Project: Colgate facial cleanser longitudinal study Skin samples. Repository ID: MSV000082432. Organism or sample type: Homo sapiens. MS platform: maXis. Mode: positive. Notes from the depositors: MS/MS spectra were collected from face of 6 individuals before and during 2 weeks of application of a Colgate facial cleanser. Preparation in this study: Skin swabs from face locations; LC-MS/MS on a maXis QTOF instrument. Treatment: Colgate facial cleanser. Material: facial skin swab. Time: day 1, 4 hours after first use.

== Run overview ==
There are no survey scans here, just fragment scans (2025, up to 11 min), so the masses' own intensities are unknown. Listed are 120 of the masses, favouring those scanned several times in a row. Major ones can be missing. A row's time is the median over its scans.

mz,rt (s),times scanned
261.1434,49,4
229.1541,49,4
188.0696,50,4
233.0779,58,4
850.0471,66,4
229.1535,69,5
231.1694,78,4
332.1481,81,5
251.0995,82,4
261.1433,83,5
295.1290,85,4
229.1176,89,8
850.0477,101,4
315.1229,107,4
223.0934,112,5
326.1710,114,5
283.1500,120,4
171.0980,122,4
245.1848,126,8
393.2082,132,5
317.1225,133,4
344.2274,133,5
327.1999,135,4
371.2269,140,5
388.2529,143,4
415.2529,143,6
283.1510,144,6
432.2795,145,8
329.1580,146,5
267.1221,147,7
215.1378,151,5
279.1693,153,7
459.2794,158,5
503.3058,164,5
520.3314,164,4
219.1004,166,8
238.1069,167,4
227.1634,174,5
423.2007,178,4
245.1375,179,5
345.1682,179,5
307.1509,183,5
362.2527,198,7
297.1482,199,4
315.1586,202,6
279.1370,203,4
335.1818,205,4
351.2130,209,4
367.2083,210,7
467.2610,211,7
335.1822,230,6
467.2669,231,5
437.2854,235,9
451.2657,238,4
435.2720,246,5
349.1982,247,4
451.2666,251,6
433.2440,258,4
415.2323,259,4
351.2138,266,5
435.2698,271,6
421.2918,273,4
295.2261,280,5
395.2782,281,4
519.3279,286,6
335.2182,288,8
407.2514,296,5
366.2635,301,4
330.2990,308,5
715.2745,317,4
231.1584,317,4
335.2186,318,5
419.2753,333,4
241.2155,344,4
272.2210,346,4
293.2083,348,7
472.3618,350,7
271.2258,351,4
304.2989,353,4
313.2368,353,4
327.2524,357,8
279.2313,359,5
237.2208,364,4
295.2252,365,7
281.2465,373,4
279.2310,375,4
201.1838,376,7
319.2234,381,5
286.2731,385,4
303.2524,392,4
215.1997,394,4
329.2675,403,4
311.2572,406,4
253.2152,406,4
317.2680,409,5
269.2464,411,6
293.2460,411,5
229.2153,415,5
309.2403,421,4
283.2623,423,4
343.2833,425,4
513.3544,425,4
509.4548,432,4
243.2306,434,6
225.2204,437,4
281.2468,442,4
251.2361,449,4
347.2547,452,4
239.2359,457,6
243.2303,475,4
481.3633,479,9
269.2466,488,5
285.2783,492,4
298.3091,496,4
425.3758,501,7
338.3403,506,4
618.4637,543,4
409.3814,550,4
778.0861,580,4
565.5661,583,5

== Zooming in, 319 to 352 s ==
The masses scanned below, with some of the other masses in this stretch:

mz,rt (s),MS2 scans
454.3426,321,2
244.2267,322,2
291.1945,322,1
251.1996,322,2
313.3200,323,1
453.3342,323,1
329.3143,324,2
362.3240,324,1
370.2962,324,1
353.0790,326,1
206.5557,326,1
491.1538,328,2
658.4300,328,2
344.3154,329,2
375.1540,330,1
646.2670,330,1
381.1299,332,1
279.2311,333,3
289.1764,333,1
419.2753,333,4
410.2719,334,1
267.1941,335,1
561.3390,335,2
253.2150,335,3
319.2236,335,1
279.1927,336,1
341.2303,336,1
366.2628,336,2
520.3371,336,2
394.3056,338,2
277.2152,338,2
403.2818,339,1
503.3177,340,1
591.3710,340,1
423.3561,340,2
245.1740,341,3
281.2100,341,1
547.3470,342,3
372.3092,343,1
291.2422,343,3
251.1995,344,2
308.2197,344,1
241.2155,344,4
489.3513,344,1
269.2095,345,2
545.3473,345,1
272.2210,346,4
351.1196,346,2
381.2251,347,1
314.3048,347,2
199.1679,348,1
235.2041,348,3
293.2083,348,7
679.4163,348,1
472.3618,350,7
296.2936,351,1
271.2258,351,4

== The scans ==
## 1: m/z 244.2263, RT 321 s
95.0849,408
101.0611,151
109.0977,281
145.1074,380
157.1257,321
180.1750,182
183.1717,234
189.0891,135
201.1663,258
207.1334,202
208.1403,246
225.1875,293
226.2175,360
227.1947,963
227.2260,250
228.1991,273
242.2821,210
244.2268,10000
Tentative composition C14H30NO2+.

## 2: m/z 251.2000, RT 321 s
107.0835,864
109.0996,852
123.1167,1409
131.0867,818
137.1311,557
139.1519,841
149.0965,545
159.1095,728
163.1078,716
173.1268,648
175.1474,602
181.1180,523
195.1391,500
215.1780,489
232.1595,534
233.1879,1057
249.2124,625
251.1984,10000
Likely formula C16H26O2 ([M+H]+, ion C16H27O2+).

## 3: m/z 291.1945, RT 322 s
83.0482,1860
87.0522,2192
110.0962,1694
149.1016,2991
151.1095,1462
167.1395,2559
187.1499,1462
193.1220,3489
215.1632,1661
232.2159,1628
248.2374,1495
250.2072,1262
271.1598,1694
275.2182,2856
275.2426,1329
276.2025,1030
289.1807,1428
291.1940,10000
Tentative composition C18H27O3+. This ion alone may not settle the call.

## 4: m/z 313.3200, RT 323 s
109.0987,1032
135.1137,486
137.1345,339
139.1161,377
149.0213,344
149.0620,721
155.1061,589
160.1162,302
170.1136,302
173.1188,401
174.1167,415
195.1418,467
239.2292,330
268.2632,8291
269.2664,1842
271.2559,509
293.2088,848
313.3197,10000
Likely formula C19H40N2O ([M+H]+, ion C19H41N2O+).
Structure candidates for C19H40N2O [M+H]+, most likely first: N-[3-(dimethylamino)propyl]tetradecanamide, CCCCCCCCCCCCCC(=O)NCCCN(C)C (0.15) | N-[2-(dimethylamino)ethyl]pentadecanamide, CCCCCCCCCCCCCCC(=O)NCCN(C)C (0.03) | none of these (0.82)
Peak formulas, by exact mass: 268.2632 C17H34NO+ loss of C2H7N | 313.3197 precursor

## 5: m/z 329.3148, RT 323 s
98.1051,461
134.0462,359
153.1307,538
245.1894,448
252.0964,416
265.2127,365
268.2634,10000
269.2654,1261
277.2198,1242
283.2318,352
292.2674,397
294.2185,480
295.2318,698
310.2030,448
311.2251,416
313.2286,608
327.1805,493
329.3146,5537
Likely formula C19H40N2O2 ([M+H]+, ion C19H41N2O2+). This scan alone may not settle the call.
Structure candidates for C19H40N2O2 [M+H]+, most likely first: N,N-dimethyl-3-(tetradecanoylamino)propan-1-amine oxide, CCCCCCCCCCCCCC(=O)NCCC[N+](C)(C)[O-] (0.42) | none of these (0.58)
Peak formulas, by exact mass: 268.2634 C17H34NO+ loss of C2H7NO | 329.3146 precursor

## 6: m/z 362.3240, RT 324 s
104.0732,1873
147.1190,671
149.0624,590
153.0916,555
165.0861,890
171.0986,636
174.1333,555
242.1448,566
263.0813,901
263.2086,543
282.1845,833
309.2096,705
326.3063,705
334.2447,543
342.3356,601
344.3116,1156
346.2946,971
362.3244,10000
Tentative composition C20H44NO4+. This scan alone may not settle the call.

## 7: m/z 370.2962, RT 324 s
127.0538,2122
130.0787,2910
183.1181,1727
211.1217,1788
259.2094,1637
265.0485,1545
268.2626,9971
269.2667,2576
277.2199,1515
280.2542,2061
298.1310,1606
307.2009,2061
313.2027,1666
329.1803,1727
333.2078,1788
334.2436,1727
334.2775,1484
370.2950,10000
Ion formula C21H40NO4+; adduct and structure open. This scan alone may not settle the call.

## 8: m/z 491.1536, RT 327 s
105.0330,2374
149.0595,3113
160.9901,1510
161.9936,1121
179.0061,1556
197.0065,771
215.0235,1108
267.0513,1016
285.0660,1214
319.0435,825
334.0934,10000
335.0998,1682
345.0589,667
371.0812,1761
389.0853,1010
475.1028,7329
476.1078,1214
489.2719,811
Tentative composition C24H27O11+. This scan alone may not settle the call. Some main peaks are unassigned, so the spectrum may be mixed.

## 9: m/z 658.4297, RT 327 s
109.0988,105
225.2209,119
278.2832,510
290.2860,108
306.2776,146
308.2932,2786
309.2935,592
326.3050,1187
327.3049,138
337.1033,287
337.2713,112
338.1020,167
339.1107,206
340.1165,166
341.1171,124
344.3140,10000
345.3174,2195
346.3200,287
Candidate ion formulas, none certain: C38H60NO8+, score 0.31.

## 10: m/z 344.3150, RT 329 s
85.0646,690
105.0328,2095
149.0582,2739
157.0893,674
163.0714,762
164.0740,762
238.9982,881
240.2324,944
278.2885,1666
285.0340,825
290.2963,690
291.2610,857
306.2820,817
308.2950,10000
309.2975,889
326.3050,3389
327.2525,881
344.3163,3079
Likely formula C20H41NO3 ([M+H]+, ion C20H42NO3+).
Peak formulas, by exact mass: 85.0646 C5H9O+ | 240.2324 C15H30NO+ loss of C5H12O2 | 308.2950 C20H38NO+ loss of 2 H2O | 326.3050 C20H40NO2+ loss of H2O | 344.3163 precursor

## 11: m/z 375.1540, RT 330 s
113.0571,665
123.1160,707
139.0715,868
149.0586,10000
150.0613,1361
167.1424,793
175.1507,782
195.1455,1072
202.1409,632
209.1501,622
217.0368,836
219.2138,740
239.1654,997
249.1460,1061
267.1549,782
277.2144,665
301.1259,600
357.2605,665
Tentative composition C19H23N2O6+.
Peak formulas, by exact mass: 123.1160 C9H15+ | 139.0715 C3H11N2O4+ | 149.0586 C9H9O2+ | 167.1424 C11H19O+

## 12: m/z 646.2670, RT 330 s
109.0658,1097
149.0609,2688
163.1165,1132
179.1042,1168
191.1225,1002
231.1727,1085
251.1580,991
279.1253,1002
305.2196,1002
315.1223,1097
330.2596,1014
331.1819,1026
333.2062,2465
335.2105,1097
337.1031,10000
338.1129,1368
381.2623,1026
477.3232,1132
Small ions: 109.0658 C7H9O+.

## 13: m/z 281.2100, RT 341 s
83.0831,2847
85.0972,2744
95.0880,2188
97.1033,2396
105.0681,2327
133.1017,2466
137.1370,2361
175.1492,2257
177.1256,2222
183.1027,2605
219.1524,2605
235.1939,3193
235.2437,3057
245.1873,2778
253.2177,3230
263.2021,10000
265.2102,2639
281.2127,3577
Ion formula C17H29O3+; adduct and structure open.

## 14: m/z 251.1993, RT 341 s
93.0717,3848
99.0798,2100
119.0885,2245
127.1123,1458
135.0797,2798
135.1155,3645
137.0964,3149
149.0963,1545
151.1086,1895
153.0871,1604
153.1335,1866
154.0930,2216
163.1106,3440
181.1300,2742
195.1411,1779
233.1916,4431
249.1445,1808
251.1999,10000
Ion formula C16H27O2+; adduct and structure open.

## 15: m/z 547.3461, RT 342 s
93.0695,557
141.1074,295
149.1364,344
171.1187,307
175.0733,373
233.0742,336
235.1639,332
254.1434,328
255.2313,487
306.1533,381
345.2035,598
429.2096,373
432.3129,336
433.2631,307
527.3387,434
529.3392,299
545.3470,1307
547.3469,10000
Ion formula C26H52NaO10+; adduct and structure open. This ion alone may not settle the call.

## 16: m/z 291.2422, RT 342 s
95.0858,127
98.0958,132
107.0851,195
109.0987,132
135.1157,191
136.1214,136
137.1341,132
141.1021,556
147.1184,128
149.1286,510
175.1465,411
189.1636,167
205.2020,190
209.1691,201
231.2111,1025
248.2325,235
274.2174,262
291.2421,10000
Likely formula C18H30N2O ([M+H]+, ion C18H31N2O+).
Peak formulas, by exact mass: 95.0858 C7H11+ loss of C11H20N2O | 98.0958 C6H12N+ loss of C12H19NO | 107.0851 C8H11+ loss of C10H20N2O | 135.1157 C10H15+ loss of C8H16N2O | 141.1021 C7H13N2O+ loss of C11H18 | 175.1465 C13H19+ loss of C5H12N2O | 189.1636 C14H21+ loss of C4H10N2O | 231.2111 C17H27+ loss of CH4N2O | 274.2174 C18H28NO+ loss of NH3 | 291.2421 precursor

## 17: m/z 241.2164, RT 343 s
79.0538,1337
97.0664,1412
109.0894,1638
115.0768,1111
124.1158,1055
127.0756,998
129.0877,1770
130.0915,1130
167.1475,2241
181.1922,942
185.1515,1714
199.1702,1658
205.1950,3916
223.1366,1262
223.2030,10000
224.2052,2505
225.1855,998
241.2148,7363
Ion formula C15H29O2+; adduct and structure open. This scan alone may not settle the call.

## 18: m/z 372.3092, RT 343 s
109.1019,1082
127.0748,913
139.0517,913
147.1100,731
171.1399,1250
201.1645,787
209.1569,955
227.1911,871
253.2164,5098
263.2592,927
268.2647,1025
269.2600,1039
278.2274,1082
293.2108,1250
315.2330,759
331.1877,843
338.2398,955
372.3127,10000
Tentative composition C21H42NO4+.

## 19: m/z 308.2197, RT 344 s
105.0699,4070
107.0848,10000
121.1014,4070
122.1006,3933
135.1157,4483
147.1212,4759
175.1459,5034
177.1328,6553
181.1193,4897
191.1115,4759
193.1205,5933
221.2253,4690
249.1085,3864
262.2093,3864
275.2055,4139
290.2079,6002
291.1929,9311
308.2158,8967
Tentative composition C18H30NO3+.

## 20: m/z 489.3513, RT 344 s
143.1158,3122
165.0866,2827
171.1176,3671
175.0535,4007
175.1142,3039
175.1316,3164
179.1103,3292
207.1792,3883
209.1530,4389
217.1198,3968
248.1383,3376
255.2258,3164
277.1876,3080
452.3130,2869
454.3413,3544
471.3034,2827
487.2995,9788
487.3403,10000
Small ions: 171.1176 C13H15+.

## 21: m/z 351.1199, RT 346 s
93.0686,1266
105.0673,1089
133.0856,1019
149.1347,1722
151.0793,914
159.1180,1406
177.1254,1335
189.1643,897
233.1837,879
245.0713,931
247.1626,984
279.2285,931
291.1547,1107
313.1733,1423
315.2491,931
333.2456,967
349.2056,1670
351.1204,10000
Tentative composition C19H20NaO5+. This ion alone may not settle the call.

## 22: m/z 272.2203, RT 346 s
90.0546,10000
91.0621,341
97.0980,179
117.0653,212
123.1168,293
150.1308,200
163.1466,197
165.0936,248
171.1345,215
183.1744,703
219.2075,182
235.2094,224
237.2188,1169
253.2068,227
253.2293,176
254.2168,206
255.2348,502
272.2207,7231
[M+H]+ of C15H29NO3; a weak lead is N-Dodecanoyl-N-methylglycine, CCCCCCCCCCCC(=O)N(C)CC(=O)O or something close to it. This scan alone may not settle the call.
Structure candidates for C15H29NO3 [M+H]+, most likely first: N-Dodecanoyl-N-methylglycine, CCCCCCCCCCCC(=O)N(C)CC(=O)O (0.47) | none of these (0.53)
Peak formulas, by exact mass: 90.0546 C3H8NO2+ loss of C12H22O | 183.1744 C12H23O+ loss of C3H7NO2 | 272.2207 precursor

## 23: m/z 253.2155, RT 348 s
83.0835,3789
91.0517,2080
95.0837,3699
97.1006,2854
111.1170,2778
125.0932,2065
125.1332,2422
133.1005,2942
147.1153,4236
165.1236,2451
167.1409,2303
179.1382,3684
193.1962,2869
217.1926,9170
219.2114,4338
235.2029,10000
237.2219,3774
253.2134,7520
Small ions: 125.1332 C9H17+, 111.1170 C8H15+, 97.1006 C7H13+.

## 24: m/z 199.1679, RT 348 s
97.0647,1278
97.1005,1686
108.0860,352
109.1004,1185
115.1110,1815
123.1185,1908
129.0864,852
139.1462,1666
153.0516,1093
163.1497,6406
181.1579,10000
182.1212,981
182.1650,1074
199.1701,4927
[M+H]+ of C12H22O2; a weak lead is gamma-Dodecalactone, CCCCCCCCC1CCC(=O)O1 or something close to it. Class: Lactones.
Peak formulas, by exact mass: 97.0647 C6H9O+ loss of C6H14O | 97.1005 C7H13+ loss of C5H10O2 | 109.1004 C8H13+ loss of C4H10O2 | 115.1110 C7H15O+ loss of C5H8O | 181.1579 C12H21O+ loss of H2O | 199.1701 precursor

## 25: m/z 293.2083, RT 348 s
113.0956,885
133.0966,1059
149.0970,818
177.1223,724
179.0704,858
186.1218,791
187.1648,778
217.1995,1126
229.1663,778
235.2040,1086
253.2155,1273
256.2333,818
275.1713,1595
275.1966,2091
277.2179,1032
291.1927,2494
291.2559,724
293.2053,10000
Mass differences fit H2O to 275.1966.

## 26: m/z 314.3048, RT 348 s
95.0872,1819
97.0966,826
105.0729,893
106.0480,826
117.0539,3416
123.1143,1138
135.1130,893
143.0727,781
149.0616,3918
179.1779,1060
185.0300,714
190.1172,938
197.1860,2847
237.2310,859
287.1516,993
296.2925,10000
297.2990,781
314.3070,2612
Likely formula C19H39NO2 ([M+H]+, ion C19H40NO2+).

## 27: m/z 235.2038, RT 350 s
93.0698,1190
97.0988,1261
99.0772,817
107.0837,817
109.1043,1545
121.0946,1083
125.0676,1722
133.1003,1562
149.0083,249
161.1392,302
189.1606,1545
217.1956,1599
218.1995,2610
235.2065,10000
Ion formula C16H27O+; adduct and structure open. This scan alone may not settle the call.

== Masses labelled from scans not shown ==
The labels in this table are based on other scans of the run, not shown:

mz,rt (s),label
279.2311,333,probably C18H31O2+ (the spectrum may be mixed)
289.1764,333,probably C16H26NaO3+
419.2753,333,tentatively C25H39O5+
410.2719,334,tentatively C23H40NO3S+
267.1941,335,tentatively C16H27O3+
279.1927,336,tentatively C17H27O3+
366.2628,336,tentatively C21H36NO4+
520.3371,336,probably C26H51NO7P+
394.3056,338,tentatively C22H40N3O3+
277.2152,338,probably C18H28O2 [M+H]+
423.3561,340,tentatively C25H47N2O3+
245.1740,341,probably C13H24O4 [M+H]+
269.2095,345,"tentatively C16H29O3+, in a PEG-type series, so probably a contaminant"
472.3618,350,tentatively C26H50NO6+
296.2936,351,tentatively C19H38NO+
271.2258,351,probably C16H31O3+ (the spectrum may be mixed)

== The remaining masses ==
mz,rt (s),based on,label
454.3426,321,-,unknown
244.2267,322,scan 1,tentatively C14H30NO2+
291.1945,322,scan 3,tentatively C18H27O3+
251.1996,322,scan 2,probably C16H26O2 [M+H]+
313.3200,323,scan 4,probably C19H40N2O [M+H]+
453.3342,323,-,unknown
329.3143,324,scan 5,probably C19H40N2O2 [M+H]+
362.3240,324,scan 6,tentatively C20H44NO4+
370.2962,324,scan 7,probably C21H40NO4+
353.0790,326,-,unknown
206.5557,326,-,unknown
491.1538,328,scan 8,tentatively C24H27O11+ (the spectrum may be mixed)
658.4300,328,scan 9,unknown
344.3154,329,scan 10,probably C20H41NO3 [M+H]+
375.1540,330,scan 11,tentatively C19H23N2O6+
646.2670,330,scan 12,unknown
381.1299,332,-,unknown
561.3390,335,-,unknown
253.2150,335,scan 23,unknown
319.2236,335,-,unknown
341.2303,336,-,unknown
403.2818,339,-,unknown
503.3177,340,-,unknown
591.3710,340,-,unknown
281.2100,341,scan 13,probably C17H29O3+
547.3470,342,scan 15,probably C26H52NaO10+
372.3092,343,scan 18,tentatively C21H42NO4+
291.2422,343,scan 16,probably C18H30N2O [M+H]+
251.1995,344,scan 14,probably C16H27O2+
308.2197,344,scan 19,tentatively C18H30NO3+
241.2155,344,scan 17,probably C15H29O2+
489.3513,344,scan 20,unknown
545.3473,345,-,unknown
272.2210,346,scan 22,"tentatively N-Dodecanoyl-N-methylglycine or an isomer, C15H29NO3 [M+H]+, usually a lab contaminant"
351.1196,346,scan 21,tentatively C19H20NaO5+
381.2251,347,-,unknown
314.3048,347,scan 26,probably C19H39NO2 [M+H]+
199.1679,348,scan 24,"tentatively gamma-Dodecalactone or an isomer, C12H22O2 [M+H]+"
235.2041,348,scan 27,probably C16H27O+
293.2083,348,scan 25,unknown
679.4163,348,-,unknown